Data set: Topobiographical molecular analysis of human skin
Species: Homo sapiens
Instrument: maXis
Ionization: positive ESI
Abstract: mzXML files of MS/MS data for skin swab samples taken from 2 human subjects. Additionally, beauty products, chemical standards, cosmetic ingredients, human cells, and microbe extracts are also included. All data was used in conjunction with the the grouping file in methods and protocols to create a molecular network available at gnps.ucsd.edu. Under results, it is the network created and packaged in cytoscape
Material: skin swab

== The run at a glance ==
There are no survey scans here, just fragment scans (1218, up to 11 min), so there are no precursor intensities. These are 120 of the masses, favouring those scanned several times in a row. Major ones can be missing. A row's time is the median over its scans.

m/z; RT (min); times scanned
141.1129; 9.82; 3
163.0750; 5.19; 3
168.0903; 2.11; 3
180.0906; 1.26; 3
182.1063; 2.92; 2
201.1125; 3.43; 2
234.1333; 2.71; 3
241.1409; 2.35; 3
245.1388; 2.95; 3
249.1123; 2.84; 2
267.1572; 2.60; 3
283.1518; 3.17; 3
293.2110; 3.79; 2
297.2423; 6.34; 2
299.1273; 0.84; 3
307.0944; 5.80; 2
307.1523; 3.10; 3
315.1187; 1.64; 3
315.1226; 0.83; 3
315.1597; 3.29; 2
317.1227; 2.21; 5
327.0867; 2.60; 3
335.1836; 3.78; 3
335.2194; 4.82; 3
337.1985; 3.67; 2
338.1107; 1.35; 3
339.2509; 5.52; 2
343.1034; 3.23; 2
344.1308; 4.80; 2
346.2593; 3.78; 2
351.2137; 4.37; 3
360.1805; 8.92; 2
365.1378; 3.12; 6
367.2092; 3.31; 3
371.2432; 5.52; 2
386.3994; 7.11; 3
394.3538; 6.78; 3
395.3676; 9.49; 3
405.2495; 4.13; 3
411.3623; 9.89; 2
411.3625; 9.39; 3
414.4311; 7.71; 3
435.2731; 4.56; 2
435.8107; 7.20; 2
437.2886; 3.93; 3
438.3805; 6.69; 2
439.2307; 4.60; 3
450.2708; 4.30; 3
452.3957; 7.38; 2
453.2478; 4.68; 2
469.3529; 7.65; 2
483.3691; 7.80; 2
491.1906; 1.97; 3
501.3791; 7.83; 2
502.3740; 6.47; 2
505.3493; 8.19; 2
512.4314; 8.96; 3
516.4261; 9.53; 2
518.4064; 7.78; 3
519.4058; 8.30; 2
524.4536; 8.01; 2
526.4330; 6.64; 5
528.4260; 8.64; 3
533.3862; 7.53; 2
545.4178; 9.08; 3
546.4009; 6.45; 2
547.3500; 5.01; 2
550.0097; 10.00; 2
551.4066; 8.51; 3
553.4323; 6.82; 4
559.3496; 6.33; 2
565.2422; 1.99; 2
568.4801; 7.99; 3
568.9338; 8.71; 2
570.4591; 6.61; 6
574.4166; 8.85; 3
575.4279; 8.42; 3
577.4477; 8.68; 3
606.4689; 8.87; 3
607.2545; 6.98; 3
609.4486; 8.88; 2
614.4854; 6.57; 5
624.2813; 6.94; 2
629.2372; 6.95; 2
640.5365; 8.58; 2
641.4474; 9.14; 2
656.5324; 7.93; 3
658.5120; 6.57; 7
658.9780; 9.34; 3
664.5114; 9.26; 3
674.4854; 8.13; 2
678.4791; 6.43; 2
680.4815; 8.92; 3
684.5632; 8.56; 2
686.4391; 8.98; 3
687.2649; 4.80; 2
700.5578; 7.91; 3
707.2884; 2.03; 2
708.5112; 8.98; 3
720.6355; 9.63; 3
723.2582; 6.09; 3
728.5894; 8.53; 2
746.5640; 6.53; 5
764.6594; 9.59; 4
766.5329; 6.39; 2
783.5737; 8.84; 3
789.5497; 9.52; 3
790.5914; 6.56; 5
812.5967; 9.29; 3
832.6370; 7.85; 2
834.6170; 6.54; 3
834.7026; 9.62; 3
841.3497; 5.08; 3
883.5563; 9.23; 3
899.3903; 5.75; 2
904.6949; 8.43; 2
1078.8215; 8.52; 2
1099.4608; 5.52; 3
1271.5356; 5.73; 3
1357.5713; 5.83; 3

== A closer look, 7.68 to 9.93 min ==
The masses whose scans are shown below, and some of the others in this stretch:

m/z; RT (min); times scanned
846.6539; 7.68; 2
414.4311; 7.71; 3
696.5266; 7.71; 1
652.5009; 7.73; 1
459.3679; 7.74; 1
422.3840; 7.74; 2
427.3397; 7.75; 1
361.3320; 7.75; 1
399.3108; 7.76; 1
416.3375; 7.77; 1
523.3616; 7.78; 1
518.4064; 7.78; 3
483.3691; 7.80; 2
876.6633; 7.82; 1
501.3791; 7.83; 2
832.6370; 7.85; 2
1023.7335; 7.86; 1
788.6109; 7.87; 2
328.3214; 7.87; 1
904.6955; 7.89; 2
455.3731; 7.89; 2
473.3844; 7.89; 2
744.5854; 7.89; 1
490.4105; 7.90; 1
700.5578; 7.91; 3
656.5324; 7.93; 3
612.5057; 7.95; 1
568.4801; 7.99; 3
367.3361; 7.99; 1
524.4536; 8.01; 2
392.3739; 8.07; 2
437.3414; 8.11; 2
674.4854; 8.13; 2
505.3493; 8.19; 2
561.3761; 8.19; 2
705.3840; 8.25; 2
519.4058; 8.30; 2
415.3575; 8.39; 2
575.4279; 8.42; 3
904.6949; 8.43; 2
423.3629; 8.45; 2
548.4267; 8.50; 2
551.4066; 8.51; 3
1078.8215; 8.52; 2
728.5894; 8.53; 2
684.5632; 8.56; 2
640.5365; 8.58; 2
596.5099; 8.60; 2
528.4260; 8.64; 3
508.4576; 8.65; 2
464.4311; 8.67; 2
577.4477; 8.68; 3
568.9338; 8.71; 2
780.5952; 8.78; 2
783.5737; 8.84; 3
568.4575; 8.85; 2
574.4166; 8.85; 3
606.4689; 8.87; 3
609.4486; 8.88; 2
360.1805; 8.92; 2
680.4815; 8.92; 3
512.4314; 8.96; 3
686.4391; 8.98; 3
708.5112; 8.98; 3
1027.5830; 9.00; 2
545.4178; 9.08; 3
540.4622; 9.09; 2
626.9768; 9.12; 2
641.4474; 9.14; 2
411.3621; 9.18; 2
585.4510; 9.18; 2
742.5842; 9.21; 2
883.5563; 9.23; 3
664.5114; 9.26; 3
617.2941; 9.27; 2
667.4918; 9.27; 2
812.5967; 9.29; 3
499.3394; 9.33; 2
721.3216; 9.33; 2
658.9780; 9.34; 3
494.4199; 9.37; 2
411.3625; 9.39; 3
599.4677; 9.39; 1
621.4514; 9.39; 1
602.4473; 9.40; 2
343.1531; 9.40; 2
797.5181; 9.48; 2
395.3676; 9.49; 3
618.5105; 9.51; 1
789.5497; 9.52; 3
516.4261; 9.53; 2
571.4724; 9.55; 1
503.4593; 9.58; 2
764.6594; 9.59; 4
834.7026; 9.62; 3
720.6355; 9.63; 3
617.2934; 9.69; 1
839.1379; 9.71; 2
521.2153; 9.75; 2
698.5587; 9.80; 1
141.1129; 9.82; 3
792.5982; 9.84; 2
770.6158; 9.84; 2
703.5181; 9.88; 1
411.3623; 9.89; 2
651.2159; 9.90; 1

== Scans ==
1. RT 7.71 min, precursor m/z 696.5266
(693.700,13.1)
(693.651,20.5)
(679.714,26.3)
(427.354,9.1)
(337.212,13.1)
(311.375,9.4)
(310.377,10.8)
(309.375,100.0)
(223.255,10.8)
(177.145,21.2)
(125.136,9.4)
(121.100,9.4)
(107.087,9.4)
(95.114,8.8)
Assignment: Tentative composition C36H74NO11+. This scan alone may not settle the call. Some main peaks are unassigned, so the spectrum may be mixed.

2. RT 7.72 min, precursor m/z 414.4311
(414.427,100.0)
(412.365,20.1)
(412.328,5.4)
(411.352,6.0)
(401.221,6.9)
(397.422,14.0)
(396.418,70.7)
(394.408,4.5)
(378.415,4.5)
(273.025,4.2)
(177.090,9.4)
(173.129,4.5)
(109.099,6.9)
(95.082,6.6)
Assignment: Tentative composition C26H56NO2+.
Annotated peaks:
- 109.099 C8H13+
- 396.418 C26H54NO+
- 414.427 C26H56NO2+ (precursor)

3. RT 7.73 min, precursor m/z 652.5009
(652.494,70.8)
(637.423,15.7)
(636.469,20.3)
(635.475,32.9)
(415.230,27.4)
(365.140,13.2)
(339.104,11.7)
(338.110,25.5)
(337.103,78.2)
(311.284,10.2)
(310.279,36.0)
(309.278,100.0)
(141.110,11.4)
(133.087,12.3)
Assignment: Composition C34H70NO10+; not identified further. This scan alone may not settle the call.

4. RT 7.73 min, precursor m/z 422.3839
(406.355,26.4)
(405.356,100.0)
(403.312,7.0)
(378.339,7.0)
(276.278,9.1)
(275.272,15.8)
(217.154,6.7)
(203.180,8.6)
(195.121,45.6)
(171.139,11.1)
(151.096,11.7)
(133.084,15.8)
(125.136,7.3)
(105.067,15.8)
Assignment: Tentative composition C23H52NO5+. This scan alone may not settle the call.
Candidates for C23H48O5 [M+NH4]+, with the chance of each:
- 0.27 2-[2-[2-(2-pentadecoxyethoxy)ethoxy]ethoxy]ethanol, CCCCCCCCCCCCCCCOCCOCCOCCOCCO
- 0.73 other
Annotated peaks:
- 151.096 C6H15O4+
- 195.121 C8H19O5+
- 203.180 C15H23+
- 275.272 C20H35+
- 405.356 C23H49O5+

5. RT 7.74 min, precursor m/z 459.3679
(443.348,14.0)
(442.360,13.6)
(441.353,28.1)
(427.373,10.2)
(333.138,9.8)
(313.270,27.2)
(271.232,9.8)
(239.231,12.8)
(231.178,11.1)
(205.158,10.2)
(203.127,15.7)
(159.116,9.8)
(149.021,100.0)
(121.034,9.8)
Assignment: Tentative composition C26H51O6+. Another ion of the same compound would help confirm this. Some main peaks are unassigned, so the spectrum may be mixed.

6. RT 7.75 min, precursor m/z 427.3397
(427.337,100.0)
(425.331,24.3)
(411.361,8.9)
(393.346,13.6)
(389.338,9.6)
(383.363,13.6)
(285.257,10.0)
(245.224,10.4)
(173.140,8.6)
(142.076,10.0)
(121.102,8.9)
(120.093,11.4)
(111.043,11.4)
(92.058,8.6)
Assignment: Tentative composition C23H48NaO5+. Another ion of the same compound would help confirm this.

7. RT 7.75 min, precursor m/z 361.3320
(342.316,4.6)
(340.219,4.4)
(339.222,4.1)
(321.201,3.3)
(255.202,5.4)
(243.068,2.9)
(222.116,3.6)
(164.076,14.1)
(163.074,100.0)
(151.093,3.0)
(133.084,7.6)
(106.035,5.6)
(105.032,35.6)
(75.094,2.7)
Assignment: Tentative composition C21H45O4+. Another ion of the same compound would help confirm this.

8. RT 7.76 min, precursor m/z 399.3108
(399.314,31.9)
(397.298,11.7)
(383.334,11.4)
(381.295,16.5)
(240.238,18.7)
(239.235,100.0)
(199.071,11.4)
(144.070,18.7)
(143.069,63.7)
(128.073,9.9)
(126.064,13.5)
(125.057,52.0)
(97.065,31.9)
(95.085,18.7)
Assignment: Tentative composition C23H43O5+.
Annotated peaks:
- 95.085 C7H11+
- 97.065 C6H9O+
- 125.057 C7H9O2+
- 143.069 C7H11O3+
- 239.235 C16H31O+
- 381.295 C23H41O4+

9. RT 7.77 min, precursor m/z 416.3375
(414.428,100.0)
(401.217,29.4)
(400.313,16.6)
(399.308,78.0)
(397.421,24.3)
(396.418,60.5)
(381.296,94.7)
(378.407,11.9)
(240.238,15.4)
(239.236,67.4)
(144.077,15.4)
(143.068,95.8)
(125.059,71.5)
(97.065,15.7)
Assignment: Likely formula C23H42O5 ([M+NH4]+, ion C23H46NO5+).
Annotated peaks:
- 97.065 C6H9O+
- 125.059 C7H9O2+
- 143.068 C7H11O3+
- 239.236 C16H31O+
- 381.296 C23H41O4+
- 399.308 C23H43O5+

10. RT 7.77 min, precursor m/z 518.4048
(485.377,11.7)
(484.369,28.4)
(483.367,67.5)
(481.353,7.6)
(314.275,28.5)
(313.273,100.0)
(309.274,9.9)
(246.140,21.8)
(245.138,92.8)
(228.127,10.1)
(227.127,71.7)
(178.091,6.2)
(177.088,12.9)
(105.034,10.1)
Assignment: Tentative composition C28H56NO7+.
Annotated peaks:
- 105.034 C7H5O+
- 177.088 C11H13O2+
- 227.127 C12H19O4+
- 245.138 C12H21O5+
- 309.274 C20H37O2+
- 313.273 C19H37O3+
- 483.367 C28H51O6+

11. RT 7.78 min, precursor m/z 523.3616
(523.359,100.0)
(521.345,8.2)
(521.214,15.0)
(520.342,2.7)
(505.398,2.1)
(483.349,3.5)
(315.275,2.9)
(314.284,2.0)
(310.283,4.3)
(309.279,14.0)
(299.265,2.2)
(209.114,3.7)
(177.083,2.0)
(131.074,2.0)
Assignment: Composition C28H52NaO7+; not identified further. Another ion of the same compound would help confirm this.

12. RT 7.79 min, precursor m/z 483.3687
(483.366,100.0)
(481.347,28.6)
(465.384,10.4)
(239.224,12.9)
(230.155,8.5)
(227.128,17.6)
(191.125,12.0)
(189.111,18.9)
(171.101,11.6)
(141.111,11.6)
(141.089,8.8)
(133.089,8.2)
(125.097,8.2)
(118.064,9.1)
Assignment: Composition C28H51O6+; not identified further. May be an in-source fragment.

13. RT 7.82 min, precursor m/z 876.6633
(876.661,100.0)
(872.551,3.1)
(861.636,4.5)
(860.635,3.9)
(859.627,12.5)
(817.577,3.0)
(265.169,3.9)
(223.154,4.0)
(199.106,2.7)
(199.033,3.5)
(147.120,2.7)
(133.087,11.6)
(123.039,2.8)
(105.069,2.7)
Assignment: Composition C44H94NO15+; not identified further. This scan alone may not settle the call.

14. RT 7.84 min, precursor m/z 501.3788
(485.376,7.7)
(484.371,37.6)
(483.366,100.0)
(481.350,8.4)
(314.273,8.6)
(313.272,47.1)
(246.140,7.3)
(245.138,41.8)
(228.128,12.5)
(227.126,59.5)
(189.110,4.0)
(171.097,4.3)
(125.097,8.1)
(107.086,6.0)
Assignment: Tentative composition C28H53O7+.
Annotated peaks:
- 107.086 C8H11+
- 125.097 C8H13O+
- 189.110 C9H17O4+
- 227.126 C12H19O4+
- 245.138 C12H21O5+
- 313.272 C19H37O3+
- 483.366 C28H51O6+

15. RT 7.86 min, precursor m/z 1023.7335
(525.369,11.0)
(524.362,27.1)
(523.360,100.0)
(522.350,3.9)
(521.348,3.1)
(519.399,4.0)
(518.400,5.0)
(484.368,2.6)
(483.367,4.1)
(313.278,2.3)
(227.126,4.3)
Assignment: Tentative composition C56H104NaO14+. Some main peaks are unassigned, so the spectrum may be mixed.

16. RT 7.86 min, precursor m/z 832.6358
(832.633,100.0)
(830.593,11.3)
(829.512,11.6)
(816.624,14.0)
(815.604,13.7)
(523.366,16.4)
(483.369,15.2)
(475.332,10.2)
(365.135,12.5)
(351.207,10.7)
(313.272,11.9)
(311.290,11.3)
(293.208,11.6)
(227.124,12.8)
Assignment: Composition C42H90NO14+; not identified further. This scan alone may not settle the call.

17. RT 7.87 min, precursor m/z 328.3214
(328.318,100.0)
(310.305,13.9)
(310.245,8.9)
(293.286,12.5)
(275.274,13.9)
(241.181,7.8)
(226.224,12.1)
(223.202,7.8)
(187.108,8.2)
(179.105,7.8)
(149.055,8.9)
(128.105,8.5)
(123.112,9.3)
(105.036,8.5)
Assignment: Tentative composition C20H42NO2+.

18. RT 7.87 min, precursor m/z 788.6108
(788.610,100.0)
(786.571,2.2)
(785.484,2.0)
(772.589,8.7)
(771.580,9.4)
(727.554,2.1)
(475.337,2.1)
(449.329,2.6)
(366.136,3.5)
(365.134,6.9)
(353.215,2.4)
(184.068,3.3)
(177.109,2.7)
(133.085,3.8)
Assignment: Composition C40H86NO13+; not identified further. This scan alone may not settle the call.

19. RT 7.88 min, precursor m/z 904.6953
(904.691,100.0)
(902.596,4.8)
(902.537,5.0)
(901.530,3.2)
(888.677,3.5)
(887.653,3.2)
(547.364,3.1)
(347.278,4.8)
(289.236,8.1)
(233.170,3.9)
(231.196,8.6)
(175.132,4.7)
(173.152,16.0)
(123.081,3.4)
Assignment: Tentative composition C46H98NO15+. Another ion of the same compound would help confirm this.
Annotated peaks:
- 123.081 C8H11O+
- 173.152 C10H21O2+
- 175.132 C9H19O3+
- 231.196 C13H27O3+
- 289.236 C16H33O4+
- 347.278 C19H39O5+
- 887.653 C46H95O15+
- 904.691 C46H98NO15+ (precursor)

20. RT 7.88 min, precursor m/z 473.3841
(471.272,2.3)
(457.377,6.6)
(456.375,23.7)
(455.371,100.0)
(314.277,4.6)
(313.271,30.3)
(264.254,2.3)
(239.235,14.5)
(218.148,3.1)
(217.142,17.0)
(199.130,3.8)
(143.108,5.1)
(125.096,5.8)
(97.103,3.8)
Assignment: Tentative composition C27H53O6+.
Annotated peaks:
- 125.096 C8H13O+
- 217.142 C11H21O4+
- 239.235 C16H31O+
- 313.271 C19H37O3+
- 455.371 C27H51O5+

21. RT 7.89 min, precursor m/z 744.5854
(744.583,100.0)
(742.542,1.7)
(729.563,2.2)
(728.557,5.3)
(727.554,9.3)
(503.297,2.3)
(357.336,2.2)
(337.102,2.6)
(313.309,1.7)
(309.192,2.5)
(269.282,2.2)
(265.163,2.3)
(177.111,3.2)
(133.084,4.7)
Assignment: Tentative composition C38H82NO12+. Class: Organooxygen compounds. This scan alone may not settle the call.
Annotated peaks:
- 133.084 C6H13O3+
- 177.111 C8H17O4+
- 265.163 C12H25O6+
- 269.282 C18H37O+
- 313.309 C20H41O2+
- 357.336 C22H45O3+
- 727.554 C38H79O12+
- 744.583 C38H82NO12+ (precursor)

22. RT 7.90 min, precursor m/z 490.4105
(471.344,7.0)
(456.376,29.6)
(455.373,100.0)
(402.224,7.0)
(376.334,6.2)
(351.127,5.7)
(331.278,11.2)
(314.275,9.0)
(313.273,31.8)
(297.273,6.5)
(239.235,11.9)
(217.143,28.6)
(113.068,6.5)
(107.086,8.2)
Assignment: Tentative composition C27H56NO6+.
Annotated peaks:
- 107.086 C8H11+
- 217.143 C11H21O4+
- 239.235 C16H31O+
- 313.273 C19H37O3+
- 455.373 C27H51O5+

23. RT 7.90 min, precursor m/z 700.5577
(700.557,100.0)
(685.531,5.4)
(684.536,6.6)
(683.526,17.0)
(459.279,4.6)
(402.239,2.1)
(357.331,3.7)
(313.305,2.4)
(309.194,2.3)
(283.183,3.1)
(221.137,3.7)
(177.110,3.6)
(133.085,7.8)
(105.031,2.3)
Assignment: Likely formula C36H74O11 ([M+NH4]+, ion C36H78NO11+). This scan alone may not settle the call.
Candidates for C36H74O11 [M+NH4]+, with the chance of each:
- 0.35 CCCCCCCCCCCCCCCCOCCOCCOCCOCCOCCOCCOCCOCCOCCOCCO
- 0.65 other
Annotated peaks:
- 133.085 C6H13O3+
- 177.110 C8H17O4+
- 221.137 C10H21O5+
- 313.305 C20H41O2+
- 357.331 C22H45O3+
- 459.279 C20H43O11+
- 683.526 C36H75O11+
- 700.557 C36H78NO11+ (precursor)

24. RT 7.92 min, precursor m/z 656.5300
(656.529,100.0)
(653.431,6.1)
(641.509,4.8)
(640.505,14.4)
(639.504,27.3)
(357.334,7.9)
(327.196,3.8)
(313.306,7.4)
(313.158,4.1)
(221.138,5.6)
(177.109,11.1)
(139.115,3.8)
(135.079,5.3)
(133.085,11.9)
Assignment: Tentative composition C34H74NO10+. This scan alone may not settle the call.

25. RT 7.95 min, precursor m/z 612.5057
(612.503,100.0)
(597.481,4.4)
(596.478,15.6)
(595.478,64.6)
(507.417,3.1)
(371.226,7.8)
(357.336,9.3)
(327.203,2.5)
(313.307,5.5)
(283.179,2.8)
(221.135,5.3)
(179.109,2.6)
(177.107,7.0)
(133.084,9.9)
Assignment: [M+NH4]+ of C32H66O9; a weak lead is CCCCCCCCCCCCCCCCOCCOCCOCCOCCOCCOCCOCCOCCO or something close to it.
Annotated peaks:
- 221.135 C10H21O5+
- 313.307 C20H41O2+
- 371.226 C16H35O9+
- 507.417 C28H59O7+
- 595.478 C32H67O9+
- 612.503 C32H70NO9+ (precursor)

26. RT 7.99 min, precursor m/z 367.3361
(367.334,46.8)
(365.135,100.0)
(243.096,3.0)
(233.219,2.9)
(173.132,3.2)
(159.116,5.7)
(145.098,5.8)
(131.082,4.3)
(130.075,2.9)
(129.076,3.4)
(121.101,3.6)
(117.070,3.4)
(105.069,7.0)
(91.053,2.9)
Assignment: Tentative composition C27H43+. This scan alone may not settle the call. Some main peaks are unassigned, so the spectrum may be mixed.

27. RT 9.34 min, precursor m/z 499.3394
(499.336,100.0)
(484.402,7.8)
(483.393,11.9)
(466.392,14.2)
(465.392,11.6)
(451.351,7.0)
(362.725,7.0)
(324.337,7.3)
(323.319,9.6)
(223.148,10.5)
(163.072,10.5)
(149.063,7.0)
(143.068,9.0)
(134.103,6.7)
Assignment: Composition C29H48NaO5+; not identified further. Another ion of the same compound would help confirm this.

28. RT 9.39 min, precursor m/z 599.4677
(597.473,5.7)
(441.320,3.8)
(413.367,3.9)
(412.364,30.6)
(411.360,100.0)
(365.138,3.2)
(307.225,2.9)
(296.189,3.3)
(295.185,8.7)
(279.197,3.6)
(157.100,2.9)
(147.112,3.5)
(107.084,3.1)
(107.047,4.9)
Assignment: Tentative composition C38H63O5+. This scan alone may not settle the call.
Candidates for C38H62O5 [M+H]+, with the chance of each:
- 0.10 CCC(CCC(C)C1CCC2C3C(=O)C=C4CC(OC(=O)CCCCCCCC(=O)O)CCC4(C)C3CCC12C)C(C)C (in silico)
- 0.90 other
Annotated peaks:
- 107.047 C7H7O+
- 295.185 C17H27O4+
- 411.360 C29H47O+

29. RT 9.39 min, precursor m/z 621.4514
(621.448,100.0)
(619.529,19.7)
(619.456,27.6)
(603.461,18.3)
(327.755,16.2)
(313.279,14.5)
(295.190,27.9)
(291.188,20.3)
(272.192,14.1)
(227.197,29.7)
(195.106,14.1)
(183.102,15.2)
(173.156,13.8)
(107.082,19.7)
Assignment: Tentative composition C38H62NaO5+. Another ion of the same compound would help confirm this.

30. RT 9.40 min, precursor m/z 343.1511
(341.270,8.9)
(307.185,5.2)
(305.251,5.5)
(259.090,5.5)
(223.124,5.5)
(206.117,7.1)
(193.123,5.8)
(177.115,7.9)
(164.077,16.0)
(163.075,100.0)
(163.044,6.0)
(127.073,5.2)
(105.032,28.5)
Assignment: Likely Di(propylene glycol) dibenzoate, CC(COCC(C)OC(=O)c1ccccc1)OC(=O)c1ccccc1 or a close isomer (C20H22O5, [M+H]+). Class: Benzene and substituted derivatives.
Candidates for C20H22O5 [M+H]+, with the chance of each:
- 0.31 Di(propylene glycol) dibenzoate, CC(COCC(C)OC(=O)c1ccccc1)OC(=O)c1ccccc1
- 0.11 2-(2-benzoyloxypropoxy)propyl benzoate, CC(COC(=O)c1ccccc1)OCC(C)OC(=O)c1ccccc1
- 0.10 3-(3-benzoyloxypropoxy)propyl benzoate, O=C(OCCCOCCCOC(=O)c1ccccc1)c1ccccc1
- 0.09 2-(1-benzoyloxypropan-2-yloxy)propyl benzoate, CC(COC(=O)c1ccccc1)OC(C)COC(=O)c1ccccc1
- 0.39 other
Annotated peaks:
- 105.032 C7H5O+
- 127.073 C7H11O2+
- 163.075 C10H11O2+
- 193.123 C12H17O2+

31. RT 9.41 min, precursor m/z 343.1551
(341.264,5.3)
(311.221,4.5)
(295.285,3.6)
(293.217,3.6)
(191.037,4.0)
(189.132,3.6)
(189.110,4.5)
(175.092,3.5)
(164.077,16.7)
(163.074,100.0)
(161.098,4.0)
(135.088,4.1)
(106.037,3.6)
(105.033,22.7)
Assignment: [M+H]+ of C20H22O5; a weak lead is Di(propylene glycol) dibenzoate, CC(COCC(C)OC(=O)c1ccccc1)OC(=O)c1ccccc1 or something close to it. This scan alone may not settle the call.
Candidates for C20H22O5 [M+H]+, with the chance of each:
- 0.46 Di(propylene glycol) dibenzoate, CC(COCC(C)OC(=O)c1ccccc1)OC(=O)c1ccccc1
- 0.10 3-(3-benzoyloxypropoxy)propyl benzoate, O=C(OCCCOCCCOC(=O)c1ccccc1)c1ccccc1
- 0.08 2-(2-benzoyloxypropoxy)propyl benzoate, CC(COC(=O)c1ccccc1)OCC(C)OC(=O)c1ccccc1
- 0.36 other
Annotated peaks:
- 105.033 C7H5O+
- 163.074 C10H11O2+
- 189.110 C9H17O4+

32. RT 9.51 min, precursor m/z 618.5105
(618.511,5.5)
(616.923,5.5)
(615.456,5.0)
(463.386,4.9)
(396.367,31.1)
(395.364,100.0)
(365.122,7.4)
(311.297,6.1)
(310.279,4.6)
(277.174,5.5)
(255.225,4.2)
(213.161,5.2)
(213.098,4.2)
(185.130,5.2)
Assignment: Tentative composition C38H68NO5+. This scan alone may not settle the call.
Annotated peaks:
- 185.130 C14H17+
- 213.161 C16H21+
- 395.364 C29H47+
- 618.511 C38H68NO5+ (precursor)

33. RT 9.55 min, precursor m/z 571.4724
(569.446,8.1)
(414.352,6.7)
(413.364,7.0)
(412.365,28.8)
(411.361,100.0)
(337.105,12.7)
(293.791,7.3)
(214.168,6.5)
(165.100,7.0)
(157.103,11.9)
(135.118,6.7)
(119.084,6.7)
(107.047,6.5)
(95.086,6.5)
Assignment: Tentative composition C37H63O4+.
Annotated peaks:
- 95.086 C7H11+
- 107.047 C7H7O+
- 119.084 C9H11+
- 135.118 C10H15+
- 411.361 C29H47O+

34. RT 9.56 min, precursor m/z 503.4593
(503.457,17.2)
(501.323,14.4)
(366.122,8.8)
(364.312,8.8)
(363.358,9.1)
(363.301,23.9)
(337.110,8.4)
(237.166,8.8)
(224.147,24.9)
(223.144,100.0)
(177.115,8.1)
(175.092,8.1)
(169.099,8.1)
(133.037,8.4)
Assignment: Tentative composition C30H64O3P+. This scan alone may not settle the call.
Candidates for C30H63O3P [M+H]+, with the chance of each:
- 0.29 tris-decyl phosphite, CCCCCCCCCCOP(OCCCCCCCCCC)OCCCCCCCCCC
- 0.10 tris(8-methylnonyl) phosphite, CC(C)CCCCCCCOP(OCCCCCCCC(C)C)OCCCCCCCC(C)C
- 0.61 other
Annotated peaks:
- 223.144 C10H24O3P+
- 363.301 C20H44O3P+
- 503.457 C30H64O3P+ (precursor)

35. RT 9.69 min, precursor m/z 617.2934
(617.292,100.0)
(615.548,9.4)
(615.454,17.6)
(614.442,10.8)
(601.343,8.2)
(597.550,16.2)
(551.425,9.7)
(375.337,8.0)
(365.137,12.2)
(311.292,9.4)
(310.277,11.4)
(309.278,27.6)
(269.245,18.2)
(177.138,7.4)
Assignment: Tentative composition C31H46NaO11+. Another ion of the same compound would help confirm this.

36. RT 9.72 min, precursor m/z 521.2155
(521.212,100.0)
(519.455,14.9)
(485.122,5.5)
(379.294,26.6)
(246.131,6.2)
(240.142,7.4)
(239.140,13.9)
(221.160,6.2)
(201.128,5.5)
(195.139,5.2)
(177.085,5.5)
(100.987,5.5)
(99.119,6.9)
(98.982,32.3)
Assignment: Tentative composition C28H34NaO8+. Another ion of the same compound would help confirm this.

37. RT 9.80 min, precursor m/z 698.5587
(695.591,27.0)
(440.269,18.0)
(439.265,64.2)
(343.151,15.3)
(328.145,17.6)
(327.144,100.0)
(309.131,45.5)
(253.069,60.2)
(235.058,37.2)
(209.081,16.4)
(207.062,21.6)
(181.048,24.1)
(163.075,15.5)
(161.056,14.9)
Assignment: Likely formula C40H72O8 ([M+NH4]+, ion C40H76NO8+).
Annotated peaks:
- 163.075 C10H11O2+
- 181.048 C9H9O4+
- 207.062 C11H11O4+
- 209.081 C11H13O4+
- 235.058 C12H11O5+
- 253.069 C12H13O6+
- 309.131 C16H21O6+
- 327.144 C16H23O7+

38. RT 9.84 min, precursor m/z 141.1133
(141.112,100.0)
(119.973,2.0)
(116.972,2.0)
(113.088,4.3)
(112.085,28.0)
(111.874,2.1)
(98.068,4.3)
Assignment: Likely formula C6H12N4 ([M+H]+, ion C6H13N4+). This scan alone may not settle the call.
Candidates for C6H12N4 [M+H]+, with the chance of each:
- 0.27 Methenamine, C1N2CN3CN1CN(C2)C3
- 0.73 other
Annotated peaks:
- 112.085 C5H10N3+
- 141.112 C6H13N4+ (precursor)

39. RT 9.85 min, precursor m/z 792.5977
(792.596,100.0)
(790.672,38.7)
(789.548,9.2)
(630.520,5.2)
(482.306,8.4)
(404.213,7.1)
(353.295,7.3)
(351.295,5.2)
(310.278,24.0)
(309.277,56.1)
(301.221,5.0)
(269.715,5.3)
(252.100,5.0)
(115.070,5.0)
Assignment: Composition C44H83NNaO9+; not identified further. Another ion of the same compound would help confirm this.

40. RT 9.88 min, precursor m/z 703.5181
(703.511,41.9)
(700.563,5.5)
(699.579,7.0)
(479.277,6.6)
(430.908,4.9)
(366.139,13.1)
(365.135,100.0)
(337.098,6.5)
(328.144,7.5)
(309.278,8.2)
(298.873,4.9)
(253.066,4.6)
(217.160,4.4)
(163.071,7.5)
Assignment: Elutes with scan 37, and together they fit one molecule, C40H72O8, as [M+NH4]+ there and [M+Na]+ here. That would make the ion C40H72NaO8+.

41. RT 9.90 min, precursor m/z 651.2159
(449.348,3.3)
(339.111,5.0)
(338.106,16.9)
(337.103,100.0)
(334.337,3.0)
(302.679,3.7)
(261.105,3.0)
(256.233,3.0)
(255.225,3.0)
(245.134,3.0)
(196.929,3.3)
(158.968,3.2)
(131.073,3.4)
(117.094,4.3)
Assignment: Tentative composition C36H36NaO10+. This scan alone may not settle the call.

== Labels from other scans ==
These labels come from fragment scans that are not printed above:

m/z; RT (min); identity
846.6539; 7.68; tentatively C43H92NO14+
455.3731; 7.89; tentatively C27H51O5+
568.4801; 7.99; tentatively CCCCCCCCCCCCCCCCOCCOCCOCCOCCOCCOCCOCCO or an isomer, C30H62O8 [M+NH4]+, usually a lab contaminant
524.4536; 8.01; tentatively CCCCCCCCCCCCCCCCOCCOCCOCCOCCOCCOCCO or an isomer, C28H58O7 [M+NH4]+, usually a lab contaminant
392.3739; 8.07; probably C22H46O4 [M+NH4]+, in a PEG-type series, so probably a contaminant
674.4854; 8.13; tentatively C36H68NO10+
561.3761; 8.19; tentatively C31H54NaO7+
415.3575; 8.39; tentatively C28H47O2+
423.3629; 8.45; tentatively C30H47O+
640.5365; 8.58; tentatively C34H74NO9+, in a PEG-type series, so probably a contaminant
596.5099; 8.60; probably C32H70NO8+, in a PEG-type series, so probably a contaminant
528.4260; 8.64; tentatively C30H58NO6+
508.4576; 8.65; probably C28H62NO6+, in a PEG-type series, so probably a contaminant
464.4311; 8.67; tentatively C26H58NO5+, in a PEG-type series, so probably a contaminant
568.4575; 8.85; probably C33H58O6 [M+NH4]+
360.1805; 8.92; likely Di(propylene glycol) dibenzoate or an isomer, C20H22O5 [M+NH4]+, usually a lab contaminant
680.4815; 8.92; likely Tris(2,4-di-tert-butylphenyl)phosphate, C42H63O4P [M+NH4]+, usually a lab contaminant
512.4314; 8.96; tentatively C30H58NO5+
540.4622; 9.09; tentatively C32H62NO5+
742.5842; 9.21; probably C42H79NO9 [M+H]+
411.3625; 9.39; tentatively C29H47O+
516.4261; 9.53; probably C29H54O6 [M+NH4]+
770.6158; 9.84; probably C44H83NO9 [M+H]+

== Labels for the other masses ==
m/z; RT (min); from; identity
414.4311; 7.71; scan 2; tentatively C26H56NO2+
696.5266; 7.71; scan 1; tentatively C36H74NO11+ (the spectrum may be mixed)
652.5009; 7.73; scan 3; probably C34H70NO10+
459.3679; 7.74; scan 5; tentatively C26H51O6+ (the spectrum may be mixed)
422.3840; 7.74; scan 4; tentatively C23H52NO5+
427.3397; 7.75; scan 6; tentatively C23H48NaO5+
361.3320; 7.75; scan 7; tentatively C21H45O4+
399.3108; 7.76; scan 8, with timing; probably [M+H]+ of the molecule that gives 416.3375 (C23H42O5)
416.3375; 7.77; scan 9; probably C23H42O5 [M+NH4]+
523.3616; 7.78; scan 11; probably C28H52NaO7+
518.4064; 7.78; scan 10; tentatively C28H56NO7+
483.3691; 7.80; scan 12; probably C28H51O6+
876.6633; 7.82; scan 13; probably C44H94NO15+, in a PEG-type series, so probably a contaminant
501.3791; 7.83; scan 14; tentatively C28H53O7+
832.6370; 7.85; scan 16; probably C42H90NO14+, in a PEG-type series, so probably a contaminant
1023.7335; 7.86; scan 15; tentatively C56H104NaO14+ (the spectrum may be mixed)
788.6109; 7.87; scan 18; probably C40H86NO13+, in a PEG-type series, so probably a contaminant
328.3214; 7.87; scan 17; tentatively C20H42NO2+
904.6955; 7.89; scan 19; tentatively C46H98NO15+
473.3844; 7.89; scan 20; tentatively C27H53O6+
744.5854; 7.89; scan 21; tentatively C38H82NO12+, in a PEG-type series, so probably a contaminant
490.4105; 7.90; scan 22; tentatively C27H56NO6+
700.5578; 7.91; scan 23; probably C36H74O11 [M+NH4]+, in a PEG-type series, so probably a contaminant
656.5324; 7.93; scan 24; tentatively C34H74NO10+, in a PEG-type series, so probably a contaminant
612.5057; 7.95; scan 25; tentatively CCCCCCCCCCCCCCCCOCCOCCOCCOCCOCCOCCOCCOCCO or an isomer, C32H66O9 [M+NH4]+, usually a lab contaminant
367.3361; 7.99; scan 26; tentatively C27H43+ (the spectrum may be mixed)
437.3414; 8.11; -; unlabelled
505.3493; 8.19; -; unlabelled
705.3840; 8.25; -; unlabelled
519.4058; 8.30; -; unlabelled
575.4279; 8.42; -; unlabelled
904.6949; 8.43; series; probably an ethoxylated polymer, in a series 44.026 Da apart in neutral mass
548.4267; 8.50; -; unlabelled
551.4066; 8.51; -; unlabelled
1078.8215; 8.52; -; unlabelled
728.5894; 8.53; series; probably an ethoxylated polymer, in a series 44.026 Da apart in neutral mass
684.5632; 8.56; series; probably an ethoxylated polymer, in a series 44.026 Da apart in neutral mass
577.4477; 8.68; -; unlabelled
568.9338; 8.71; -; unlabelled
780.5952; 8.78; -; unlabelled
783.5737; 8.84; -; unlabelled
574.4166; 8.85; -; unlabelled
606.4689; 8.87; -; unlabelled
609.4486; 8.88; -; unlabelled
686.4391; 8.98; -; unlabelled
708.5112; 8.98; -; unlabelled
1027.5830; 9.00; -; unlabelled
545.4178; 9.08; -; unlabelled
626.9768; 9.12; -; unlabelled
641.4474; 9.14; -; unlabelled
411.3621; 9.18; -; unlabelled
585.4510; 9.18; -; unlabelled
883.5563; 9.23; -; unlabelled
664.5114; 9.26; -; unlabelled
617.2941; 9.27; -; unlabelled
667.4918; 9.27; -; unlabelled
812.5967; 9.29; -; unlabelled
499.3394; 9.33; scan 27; probably C29H48NaO5+
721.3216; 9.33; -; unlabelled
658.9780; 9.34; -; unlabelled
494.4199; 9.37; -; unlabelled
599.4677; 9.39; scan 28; tentatively C38H63O5+
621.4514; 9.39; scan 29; tentatively C38H62NaO5+
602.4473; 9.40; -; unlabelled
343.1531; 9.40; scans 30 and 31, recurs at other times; likely Di(propylene glycol) dibenzoate or an isomer, C20H22O5 [M+H]+, usually a lab contaminant (perhaps background, or a peak's tail)
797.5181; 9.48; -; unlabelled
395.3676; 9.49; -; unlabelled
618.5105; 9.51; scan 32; tentatively C38H68NO5+
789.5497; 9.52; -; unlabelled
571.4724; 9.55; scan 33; tentatively C37H63O4+
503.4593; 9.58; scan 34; tentatively C30H64O3P+
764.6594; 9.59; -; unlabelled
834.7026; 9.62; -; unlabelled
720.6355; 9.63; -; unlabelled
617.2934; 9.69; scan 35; tentatively C31H46NaO11+
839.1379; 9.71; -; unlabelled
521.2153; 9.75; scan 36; tentatively C28H34NaO8+
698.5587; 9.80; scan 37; probably C40H72O8 [M+NH4]+
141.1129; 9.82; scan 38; probably C6H12N4 [M+H]+
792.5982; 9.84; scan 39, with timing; probably [M+Na]+ of the molecule that gives 770.6158 (C44H83NO9)
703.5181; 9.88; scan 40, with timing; probably [M+Na]+ of the molecule that gives 698.5587 (C40H72O8)
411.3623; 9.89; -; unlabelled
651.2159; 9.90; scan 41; tentatively C36H36NaO10+

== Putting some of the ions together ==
- At 7.77 min, 2 masses probably come from one molecule, C23H42O5: 416.3375 [M+NH4]+ and 399.3108 [M+H]+.
- At 9.80 min, 2 masses probably come from one molecule, C40H72O8: 698.5587 [M+NH4]+ and 703.5181 [M+Na]+.
- At 9.84 min, 2 masses probably come from one molecule, C44H83NO9: 770.6158 [M+H]+ and 792.5982 [M+Na]+.